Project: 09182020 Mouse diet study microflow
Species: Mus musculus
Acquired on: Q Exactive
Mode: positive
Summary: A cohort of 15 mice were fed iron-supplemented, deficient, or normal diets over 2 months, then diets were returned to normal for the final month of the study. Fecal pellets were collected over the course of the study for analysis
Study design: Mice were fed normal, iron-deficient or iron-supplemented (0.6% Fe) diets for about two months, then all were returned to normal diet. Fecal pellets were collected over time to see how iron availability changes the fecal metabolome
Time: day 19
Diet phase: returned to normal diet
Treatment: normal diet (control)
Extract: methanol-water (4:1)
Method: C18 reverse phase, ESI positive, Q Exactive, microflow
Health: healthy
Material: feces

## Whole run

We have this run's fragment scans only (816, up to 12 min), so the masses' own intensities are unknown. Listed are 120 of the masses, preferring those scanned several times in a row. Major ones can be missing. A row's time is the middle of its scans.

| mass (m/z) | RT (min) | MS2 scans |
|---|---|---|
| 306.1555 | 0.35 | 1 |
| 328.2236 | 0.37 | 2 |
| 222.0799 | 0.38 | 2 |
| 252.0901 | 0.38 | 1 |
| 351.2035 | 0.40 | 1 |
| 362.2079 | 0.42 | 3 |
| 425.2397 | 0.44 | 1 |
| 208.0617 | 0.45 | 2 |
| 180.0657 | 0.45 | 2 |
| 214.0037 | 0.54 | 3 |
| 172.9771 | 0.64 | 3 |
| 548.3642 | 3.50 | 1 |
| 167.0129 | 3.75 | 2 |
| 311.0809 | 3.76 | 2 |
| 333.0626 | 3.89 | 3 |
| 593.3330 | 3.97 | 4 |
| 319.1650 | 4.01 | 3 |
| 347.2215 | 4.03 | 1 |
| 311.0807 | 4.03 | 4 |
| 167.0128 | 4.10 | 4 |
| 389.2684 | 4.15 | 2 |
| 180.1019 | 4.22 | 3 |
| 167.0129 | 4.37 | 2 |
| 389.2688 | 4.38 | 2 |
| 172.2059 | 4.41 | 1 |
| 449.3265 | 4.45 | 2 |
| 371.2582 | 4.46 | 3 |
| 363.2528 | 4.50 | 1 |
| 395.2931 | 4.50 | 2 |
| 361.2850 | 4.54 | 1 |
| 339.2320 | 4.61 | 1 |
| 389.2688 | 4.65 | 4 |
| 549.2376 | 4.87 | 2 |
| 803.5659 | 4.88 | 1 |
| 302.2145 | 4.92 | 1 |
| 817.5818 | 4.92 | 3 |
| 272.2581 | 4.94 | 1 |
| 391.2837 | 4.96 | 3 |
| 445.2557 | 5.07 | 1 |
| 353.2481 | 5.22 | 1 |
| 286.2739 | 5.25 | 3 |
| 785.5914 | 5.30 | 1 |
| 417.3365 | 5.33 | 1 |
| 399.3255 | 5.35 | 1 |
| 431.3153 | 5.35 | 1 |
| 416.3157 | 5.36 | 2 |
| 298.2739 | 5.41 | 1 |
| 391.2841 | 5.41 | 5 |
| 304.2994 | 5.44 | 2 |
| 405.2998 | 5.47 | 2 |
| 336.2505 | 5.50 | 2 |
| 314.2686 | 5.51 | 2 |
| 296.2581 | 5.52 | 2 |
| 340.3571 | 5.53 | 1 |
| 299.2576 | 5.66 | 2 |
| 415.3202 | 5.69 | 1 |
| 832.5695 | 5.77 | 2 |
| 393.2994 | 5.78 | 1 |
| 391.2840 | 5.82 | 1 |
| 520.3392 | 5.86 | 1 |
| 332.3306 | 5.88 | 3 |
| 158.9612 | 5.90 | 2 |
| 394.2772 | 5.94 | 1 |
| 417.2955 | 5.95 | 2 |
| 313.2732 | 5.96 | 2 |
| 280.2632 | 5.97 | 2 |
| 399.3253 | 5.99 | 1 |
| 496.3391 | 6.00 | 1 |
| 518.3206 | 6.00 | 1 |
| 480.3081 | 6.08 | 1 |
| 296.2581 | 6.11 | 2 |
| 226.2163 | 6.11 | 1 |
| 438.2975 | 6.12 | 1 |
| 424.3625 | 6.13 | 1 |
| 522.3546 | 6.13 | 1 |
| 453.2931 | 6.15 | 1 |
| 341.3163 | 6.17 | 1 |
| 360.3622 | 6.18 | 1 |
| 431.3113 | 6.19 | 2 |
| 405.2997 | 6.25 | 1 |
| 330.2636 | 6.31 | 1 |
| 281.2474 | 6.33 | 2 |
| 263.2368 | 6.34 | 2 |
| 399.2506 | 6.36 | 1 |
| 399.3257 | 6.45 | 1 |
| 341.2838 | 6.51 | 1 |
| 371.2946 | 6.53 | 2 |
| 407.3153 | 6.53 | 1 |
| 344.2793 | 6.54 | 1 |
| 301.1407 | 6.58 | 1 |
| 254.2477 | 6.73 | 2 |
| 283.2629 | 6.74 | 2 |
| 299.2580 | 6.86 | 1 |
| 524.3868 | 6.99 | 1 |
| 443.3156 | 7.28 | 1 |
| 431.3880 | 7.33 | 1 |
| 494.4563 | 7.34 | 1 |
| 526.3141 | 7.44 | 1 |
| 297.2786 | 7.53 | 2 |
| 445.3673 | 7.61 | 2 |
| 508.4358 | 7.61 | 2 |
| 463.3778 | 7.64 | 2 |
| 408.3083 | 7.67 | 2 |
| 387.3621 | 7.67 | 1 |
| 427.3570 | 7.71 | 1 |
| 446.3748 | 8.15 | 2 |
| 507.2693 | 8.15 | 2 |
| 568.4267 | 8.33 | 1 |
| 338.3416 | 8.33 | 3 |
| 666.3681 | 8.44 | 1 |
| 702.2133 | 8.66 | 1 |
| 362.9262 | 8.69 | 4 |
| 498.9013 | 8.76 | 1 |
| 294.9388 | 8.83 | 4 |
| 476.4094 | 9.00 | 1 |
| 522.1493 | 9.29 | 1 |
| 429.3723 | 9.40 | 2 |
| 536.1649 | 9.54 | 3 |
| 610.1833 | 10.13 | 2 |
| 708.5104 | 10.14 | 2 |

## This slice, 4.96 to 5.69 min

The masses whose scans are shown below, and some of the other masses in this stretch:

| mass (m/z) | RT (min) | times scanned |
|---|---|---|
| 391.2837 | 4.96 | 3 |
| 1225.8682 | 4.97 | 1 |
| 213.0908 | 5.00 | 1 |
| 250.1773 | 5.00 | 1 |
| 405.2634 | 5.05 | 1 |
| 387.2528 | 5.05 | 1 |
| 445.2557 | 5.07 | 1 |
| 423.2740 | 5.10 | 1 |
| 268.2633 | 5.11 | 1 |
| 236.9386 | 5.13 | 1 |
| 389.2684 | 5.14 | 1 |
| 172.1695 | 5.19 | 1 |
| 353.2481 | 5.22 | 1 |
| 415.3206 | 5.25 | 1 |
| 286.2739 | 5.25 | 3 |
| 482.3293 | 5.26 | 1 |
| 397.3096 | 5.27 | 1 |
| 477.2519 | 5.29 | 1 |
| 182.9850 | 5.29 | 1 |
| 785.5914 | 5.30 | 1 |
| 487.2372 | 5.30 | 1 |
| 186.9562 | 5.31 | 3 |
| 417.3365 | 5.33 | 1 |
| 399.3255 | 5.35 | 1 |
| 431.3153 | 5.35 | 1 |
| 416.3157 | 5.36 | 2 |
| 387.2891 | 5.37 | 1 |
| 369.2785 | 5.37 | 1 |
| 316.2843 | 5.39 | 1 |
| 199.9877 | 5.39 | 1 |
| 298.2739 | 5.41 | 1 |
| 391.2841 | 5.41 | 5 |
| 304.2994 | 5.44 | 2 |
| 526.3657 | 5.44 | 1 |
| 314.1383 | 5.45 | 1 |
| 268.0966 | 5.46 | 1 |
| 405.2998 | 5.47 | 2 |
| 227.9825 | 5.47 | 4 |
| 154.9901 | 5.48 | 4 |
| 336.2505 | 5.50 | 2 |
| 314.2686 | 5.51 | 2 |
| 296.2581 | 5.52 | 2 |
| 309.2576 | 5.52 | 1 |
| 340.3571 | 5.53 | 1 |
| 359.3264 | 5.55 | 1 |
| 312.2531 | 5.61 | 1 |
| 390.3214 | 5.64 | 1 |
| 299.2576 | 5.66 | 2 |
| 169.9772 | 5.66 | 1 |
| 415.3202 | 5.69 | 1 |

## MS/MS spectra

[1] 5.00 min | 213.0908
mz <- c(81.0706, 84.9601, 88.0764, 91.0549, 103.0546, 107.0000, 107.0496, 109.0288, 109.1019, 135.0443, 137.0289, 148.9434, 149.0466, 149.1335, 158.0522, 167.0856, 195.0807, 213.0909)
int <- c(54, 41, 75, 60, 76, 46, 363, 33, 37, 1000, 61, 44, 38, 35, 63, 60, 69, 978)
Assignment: [M+H]+ of C14H12O2; best candidate, uncertain: Pinosylvin, Oc1cc(O)cc(C=Cc2ccccc2)c1.
Candidates for C14H12O2 [M+H]+, with the chance of each:
  Pinosylvin, Oc1cc(O)cc(C=Cc2ccccc2)c1: 0.59
  2-phenyl-2,3-dihydro-1-benzofuran-4-ol, Oc1cccc2c1CC(c1ccccc1)O2: 0.04
  not listed: 0.37
Annotated peaks:
  81.0706 C6H9+
  91.0549 C7H7+
  103.0546 C8H7+
  107.0496 C7H7O+
  135.0443 C8H7O2+
  167.0856 C13H11+
  195.0807 C14H11O+
  213.0909 C14H13O2+ precursor

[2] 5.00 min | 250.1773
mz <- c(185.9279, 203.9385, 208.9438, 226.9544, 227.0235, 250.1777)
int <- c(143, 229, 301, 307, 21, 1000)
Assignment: Reads as inorganic or metal-containing ion.

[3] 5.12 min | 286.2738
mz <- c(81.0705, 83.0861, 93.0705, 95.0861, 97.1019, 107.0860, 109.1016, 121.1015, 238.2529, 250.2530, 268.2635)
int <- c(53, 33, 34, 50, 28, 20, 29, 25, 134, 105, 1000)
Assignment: Likely formula C17H35NO2 ([M+H]+, ion C17H36NO2+).
Annotated peaks:
  81.0705 C6H9+
  95.0861 C7H11+
  238.2529 C16H32N+
  250.2530 C17H32N+
  268.2635 C17H34NO+

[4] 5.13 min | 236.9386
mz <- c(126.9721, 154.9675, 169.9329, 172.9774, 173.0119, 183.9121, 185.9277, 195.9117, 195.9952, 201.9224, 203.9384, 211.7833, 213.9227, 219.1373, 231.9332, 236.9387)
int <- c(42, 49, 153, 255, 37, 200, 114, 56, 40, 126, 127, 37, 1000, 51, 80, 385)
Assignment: Reads as inorganic or metal-containing ion.

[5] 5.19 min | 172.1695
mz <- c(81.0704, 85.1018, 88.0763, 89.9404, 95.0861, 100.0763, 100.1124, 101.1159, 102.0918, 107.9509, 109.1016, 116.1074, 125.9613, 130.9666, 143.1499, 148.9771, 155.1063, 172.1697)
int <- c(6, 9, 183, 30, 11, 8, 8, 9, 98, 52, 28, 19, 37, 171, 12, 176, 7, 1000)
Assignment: Likely formula C10H21NO ([M+H]+, ion C10H22NO+).

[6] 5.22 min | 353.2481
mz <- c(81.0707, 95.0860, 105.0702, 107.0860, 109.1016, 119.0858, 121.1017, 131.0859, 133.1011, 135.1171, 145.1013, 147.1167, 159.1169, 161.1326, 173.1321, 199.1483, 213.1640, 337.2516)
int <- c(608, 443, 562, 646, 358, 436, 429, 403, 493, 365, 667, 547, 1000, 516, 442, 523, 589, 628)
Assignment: Ion formula probably C24H33O2+. A better scan would help confirm this.
Annotated peaks:
  81.0707 C6H9+
  95.0860 C7H11+
  105.0702 C8H9+
  107.0860 C8H11+
  109.1016 C8H13+
  119.0858 C9H11+
  121.1017 C9H13+
  131.0859 C10H11+
  133.1011 C10H13+
  135.1171 C10H15+
  145.1013 C11H13+
  147.1167 C11H15+
  159.1169 C12H15+
  161.1326 C12H17+
  173.1321 C13H17+
  199.1483 C15H19+
  213.1640 C16H21+

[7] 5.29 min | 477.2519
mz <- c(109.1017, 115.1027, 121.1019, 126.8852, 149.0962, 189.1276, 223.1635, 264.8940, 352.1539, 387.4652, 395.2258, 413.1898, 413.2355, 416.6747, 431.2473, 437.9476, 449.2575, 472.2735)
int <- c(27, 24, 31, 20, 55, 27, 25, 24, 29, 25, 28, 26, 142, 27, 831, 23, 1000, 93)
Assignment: Tentative formulas, best first: C23H41O8S+, score 0.20. Losses from the precursor: CO to 449.2575, CH2O2 to 431.2473. Fragments with one fitting formula: 149.0962 C10H13O+.

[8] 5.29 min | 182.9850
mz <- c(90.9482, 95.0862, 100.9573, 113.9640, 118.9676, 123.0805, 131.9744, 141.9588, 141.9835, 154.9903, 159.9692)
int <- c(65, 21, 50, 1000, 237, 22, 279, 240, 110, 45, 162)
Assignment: Reads as inorganic or metal-containing ion.

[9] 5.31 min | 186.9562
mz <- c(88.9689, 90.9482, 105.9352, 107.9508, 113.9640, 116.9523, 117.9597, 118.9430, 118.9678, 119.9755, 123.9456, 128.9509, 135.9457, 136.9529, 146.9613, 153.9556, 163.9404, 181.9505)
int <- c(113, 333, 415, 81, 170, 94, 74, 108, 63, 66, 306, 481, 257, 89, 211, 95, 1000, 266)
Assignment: Reads as inorganic or metal-containing ion.

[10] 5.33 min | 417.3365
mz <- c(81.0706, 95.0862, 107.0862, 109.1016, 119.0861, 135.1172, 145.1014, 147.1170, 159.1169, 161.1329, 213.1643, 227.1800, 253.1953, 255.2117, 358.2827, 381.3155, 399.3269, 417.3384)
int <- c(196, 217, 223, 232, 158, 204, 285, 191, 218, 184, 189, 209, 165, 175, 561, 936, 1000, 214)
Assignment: Likely formula C27H48O5 ([M+H-2H2O]+, ion C27H45O3+).
Candidates for C27H48O5 [M+H-2H2O]+, with the chance of each:
  CC(CO)CC(O)CC(C)C1CCC2C3C(O)CC4CC(O)CCC4(C)C3CC(O)C12C: 0.06
  Latimerol, CC(CCCC(CO)CO)C1CCC2C3C(O)CC4CC(O)CCC4(C)C3CC(O)C12C: 0.05
  5beta-Bufol, CC(CCCC(C)(O)CO)C1CCC2C3C(O)CC4CC(O)CCC4(C)C3CC(O)C12C: 0.04
  not listed: 0.85
Annotated peaks:
  81.0706 C6H9+
  95.0862 C7H11+
  107.0862 C8H11+
  109.1016 C8H13+
  119.0861 C9H11+
  135.1172 C10H15+
  145.1014 C11H13+
  147.1170 C11H15+
  159.1169 C12H15+
  161.1329 C12H17+
  213.1643 C16H21+
  227.1800 C17H23+
  255.2117 C19H27+
  381.3155 C27H41O+
  399.3269 C27H43O2+
  417.3384 C27H45O3+ precursor

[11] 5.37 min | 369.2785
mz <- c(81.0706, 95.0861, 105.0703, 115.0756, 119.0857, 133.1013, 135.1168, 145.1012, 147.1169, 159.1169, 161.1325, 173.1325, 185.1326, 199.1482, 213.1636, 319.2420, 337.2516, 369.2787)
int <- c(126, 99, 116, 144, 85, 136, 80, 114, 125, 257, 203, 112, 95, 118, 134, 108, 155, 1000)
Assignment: Likely formula C25H40O4 ([M+H-2H2O]+, ion C25H37O2+).
Annotated peaks:
  81.0706 C6H9+
  95.0861 C7H11+
  105.0703 C8H9+
  115.0756 C6H11O2+
  119.0857 C9H11+
  133.1013 C10H13+
  135.1168 C10H15+
  145.1012 C11H13+
  147.1169 C11H15+
  159.1169 C12H15+
  161.1325 C12H17+
  173.1325 C13H17+
  185.1326 C14H17+
  199.1482 C15H19+
  213.1636 C16H21+
  319.2420 C24H31+
  369.2787 C25H37O2+ precursor

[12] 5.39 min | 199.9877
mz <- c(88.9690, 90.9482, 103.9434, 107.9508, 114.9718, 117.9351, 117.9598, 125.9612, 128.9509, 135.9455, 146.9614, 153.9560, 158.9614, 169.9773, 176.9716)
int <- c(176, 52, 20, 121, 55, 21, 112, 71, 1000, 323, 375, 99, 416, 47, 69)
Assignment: Reads as inorganic or metal-containing ion.

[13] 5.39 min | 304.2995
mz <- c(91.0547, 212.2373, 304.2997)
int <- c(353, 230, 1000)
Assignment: [M]+ of C21H38N: Benzododecinium, CCCCCCCCCCCC[N+](C)(C)Cc1ccccc1, or an isomer much like it. Class: Benzene and substituted derivatives.
Annotated peaks:
  91.0547 C7H7+
  212.2373 C14H30N+
  304.2997 C21H38N+ precursor

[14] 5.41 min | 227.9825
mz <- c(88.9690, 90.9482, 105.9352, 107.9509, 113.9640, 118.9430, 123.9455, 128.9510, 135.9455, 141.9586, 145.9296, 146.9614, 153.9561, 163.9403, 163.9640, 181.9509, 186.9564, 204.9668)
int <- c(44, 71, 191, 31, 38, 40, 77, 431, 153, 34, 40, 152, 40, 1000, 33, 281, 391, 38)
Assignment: Reads as inorganic or metal-containing ion.

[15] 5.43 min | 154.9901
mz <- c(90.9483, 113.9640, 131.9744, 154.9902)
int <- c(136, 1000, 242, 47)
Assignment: Reads as inorganic or metal-containing ion.

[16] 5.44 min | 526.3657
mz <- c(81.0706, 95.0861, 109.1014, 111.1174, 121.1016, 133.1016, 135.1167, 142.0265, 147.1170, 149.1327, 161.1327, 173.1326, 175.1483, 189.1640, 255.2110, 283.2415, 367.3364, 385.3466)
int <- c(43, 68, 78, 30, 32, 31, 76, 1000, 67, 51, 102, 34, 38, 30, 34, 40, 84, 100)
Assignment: Tentative formulas, best first: C29H53NO5P+, score 0.24. Losses from the precursor: C2H8NO4P to 385.3466. Fragments with one fitting formula: 161.1327 C12H17+, 149.1327 C11H17+, 147.1170 C11H15+, 135.1167 C10H15+, 109.1014 C8H13+, 95.0861 C7H11+.

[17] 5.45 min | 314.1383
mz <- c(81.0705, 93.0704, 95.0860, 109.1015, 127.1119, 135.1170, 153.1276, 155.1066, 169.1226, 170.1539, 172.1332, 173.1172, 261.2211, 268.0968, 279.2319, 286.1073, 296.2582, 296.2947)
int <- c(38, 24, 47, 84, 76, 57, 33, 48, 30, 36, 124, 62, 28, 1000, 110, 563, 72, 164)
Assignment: [M+H]+ of C18H19NO4; best candidate, uncertain: Coumarin 314, CCOC(=O)c1cc2cc3c4c(c2oc1=O)CCCN4CCC3.
Candidates for C18H19NO4 [M+H]+, with the chance of each:
  Coumarin 314, CCOC(=O)c1cc2cc3c4c(c2oc1=O)CCCN4CCC3: 0.68
  not listed: 0.32
Annotated peaks:
  95.0860 C7H11+
  109.1015 C8H13+
  127.1119 C8H15O+
  135.1170 C10H15+
  155.1066 C9H15O2+
  268.0968 C16H14NO3+
  286.1073 C16H16NO4+

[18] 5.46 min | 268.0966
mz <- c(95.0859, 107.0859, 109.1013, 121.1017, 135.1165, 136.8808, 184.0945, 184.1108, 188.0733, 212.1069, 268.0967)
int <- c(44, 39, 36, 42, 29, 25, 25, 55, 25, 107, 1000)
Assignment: Ion formula probably C16H14NO3+.

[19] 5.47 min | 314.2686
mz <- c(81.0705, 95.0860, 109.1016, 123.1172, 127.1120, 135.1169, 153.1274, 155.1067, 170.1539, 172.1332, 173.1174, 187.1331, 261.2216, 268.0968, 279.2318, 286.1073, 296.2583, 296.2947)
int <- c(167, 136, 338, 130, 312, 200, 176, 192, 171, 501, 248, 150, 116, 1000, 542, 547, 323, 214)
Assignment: Composition C18H36NO3+; not identified further.
Annotated peaks:
  81.0705 C6H9+
  95.0860 C7H11+
  109.1016 C8H13+
  123.1172 C9H15+
  127.1120 C8H15O+
  135.1169 C10H15+
  153.1274 C10H17O+
  155.1067 C9H15O2+
  170.1539 C10H20NO+
  172.1332 C9H18NO2+
  173.1174 C9H17O3+
  187.1331 C10H19O3+
  261.2216 C18H29O+
  279.2318 C18H31O2+
  296.2583 C18H34NO2+

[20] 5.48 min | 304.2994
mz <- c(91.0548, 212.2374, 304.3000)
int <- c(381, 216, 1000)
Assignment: [M]+ of C21H38N: Benzododecinium, CCCCCCCCCCCC[N+](C)(C)Cc1ccccc1, or an isomer much like it.
Annotated peaks:
  91.0548 C7H7+
  212.2374 C14H30N+
  304.3000 C21H38N+ precursor

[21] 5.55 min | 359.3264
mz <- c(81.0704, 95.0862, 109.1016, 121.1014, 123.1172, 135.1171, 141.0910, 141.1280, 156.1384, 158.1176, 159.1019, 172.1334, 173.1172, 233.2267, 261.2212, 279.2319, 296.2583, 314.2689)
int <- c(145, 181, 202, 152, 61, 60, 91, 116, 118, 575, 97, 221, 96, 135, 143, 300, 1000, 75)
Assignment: Ion formula probably C20H43N2O3+.
Annotated peaks:
  81.0704 C6H9+
  95.0862 C7H11+
  109.1016 C8H13+
  121.1014 C9H13+
  123.1172 C9H15+
  135.1171 C10H15+
  141.0910 C8H13O2+
  141.1280 C9H17O+
  156.1384 C9H18NO+
  158.1176 C8H16NO2+
  159.1019 C8H15O3+
  172.1334 C9H18NO2+
  173.1172 C9H17O3+
  233.2267 C17H29+
  296.2583 C18H34NO2+
  314.2689 C18H36NO3+

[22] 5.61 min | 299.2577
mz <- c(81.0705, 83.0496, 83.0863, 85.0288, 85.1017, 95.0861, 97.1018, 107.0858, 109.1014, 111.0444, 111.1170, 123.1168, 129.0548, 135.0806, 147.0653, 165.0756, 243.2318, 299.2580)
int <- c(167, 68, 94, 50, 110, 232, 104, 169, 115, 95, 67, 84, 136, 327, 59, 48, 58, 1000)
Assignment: A weak lead: MG 15:0, C18H36O4, [M+H-H2O]+.
Annotated peaks:
  81.0705 C6H9+
  83.0496 C5H7O+
  83.0863 C6H11+
  85.0288 C4H5O2+
  85.1017 C6H13+
  95.0861 C7H11+
  97.1018 C7H13+
  107.0858 C8H11+
  109.1014 C8H13+
  111.0444 C6H7O2+
  111.1170 C8H15+
  123.1168 C9H15+
  129.0548 C6H9O3+
  135.0806 C9H11O+
  243.2318 C15H31O2+
  299.2580 C18H35O3+ precursor

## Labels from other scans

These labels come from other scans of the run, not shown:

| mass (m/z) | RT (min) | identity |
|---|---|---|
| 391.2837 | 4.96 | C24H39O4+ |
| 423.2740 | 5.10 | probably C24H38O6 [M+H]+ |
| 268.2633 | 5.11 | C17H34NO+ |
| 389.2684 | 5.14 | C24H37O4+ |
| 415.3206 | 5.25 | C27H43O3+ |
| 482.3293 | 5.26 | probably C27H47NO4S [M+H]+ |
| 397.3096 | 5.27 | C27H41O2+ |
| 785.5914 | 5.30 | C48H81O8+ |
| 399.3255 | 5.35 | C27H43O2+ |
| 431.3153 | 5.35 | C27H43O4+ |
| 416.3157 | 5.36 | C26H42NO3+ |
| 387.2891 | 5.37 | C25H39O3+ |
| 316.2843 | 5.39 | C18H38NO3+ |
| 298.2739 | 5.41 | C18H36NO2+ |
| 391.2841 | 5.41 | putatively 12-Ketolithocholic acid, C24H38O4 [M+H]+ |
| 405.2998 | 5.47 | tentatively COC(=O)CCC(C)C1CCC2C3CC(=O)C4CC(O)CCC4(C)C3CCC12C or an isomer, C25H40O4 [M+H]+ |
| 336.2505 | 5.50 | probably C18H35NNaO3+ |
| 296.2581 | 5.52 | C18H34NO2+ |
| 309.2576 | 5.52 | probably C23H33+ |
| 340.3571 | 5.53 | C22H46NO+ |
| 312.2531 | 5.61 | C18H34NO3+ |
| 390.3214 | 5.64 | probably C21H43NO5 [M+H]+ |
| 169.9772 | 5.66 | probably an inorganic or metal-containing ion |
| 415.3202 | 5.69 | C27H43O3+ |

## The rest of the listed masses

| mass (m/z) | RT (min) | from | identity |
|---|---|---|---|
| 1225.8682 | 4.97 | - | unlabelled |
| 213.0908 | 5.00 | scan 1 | tentatively Pinosylvin, C14H12O2 [M+H]+ |
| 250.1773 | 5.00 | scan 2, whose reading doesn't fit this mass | unlabelled |
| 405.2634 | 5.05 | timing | probably [M+H-H2O]+ of the molecule that gives 423.2740 (C24H38O6) |
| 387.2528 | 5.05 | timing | probably [M+H-2H2O]+ of the molecule that gives 423.2740 (C24H38O6) |
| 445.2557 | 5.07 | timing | probably [M+Na]+ of the molecule that gives 423.2740 (C24H38O6) |
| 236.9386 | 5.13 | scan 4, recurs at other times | probably an inorganic or metal-containing ion (perhaps background, or a peak's tail) |
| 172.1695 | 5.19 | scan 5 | probably C10H21NO [M+H]+ |
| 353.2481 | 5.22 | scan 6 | tentatively C24H33O2+ |
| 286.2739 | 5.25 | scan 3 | probably C17H35NO2 [M+H]+ |
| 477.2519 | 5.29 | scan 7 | unlabelled |
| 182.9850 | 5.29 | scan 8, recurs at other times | probably an inorganic or metal-containing ion (perhaps background, or a peak's tail) |
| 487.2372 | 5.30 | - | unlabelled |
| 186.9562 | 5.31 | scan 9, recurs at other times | probably an inorganic or metal-containing ion (perhaps background, or a peak's tail) |
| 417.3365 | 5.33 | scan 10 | probably C27H48O5 [M+H-2H2O]+ |
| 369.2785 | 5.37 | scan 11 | probably C25H40O4 [M+H-2H2O]+ |
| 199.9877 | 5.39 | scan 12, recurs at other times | probably an inorganic or metal-containing ion (perhaps background, or a peak's tail) |
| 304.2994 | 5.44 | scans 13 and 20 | Benzododecinium or an isomer, C21H38N [M]+, usually a lab contaminant |
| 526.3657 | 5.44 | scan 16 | unlabelled |
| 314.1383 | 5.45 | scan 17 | tentatively Coumarin 314, C18H19NO4 [M+H]+, usually a lab contaminant |
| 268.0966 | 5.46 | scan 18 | tentatively C16H14NO3+ |
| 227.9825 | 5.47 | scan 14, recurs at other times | probably an inorganic or metal-containing ion (perhaps background, or a peak's tail) |
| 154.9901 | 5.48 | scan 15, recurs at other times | probably an inorganic or metal-containing ion (perhaps background, or a peak's tail) |
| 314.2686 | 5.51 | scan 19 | C18H36NO3+ |
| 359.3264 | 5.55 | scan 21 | tentatively C20H43N2O3+ |
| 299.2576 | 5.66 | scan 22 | tentatively MG 15:0, C18H36O4 [M+H-H2O]+ |

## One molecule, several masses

- At 5.10 min, 4 masses probably come from one molecule, C24H38O6: 423.2740 [M+H]+, 445.2557 [M+Na]+, 405.2634 [M+H-H2O]+ and 387.2528 [M+H-2H2O]+.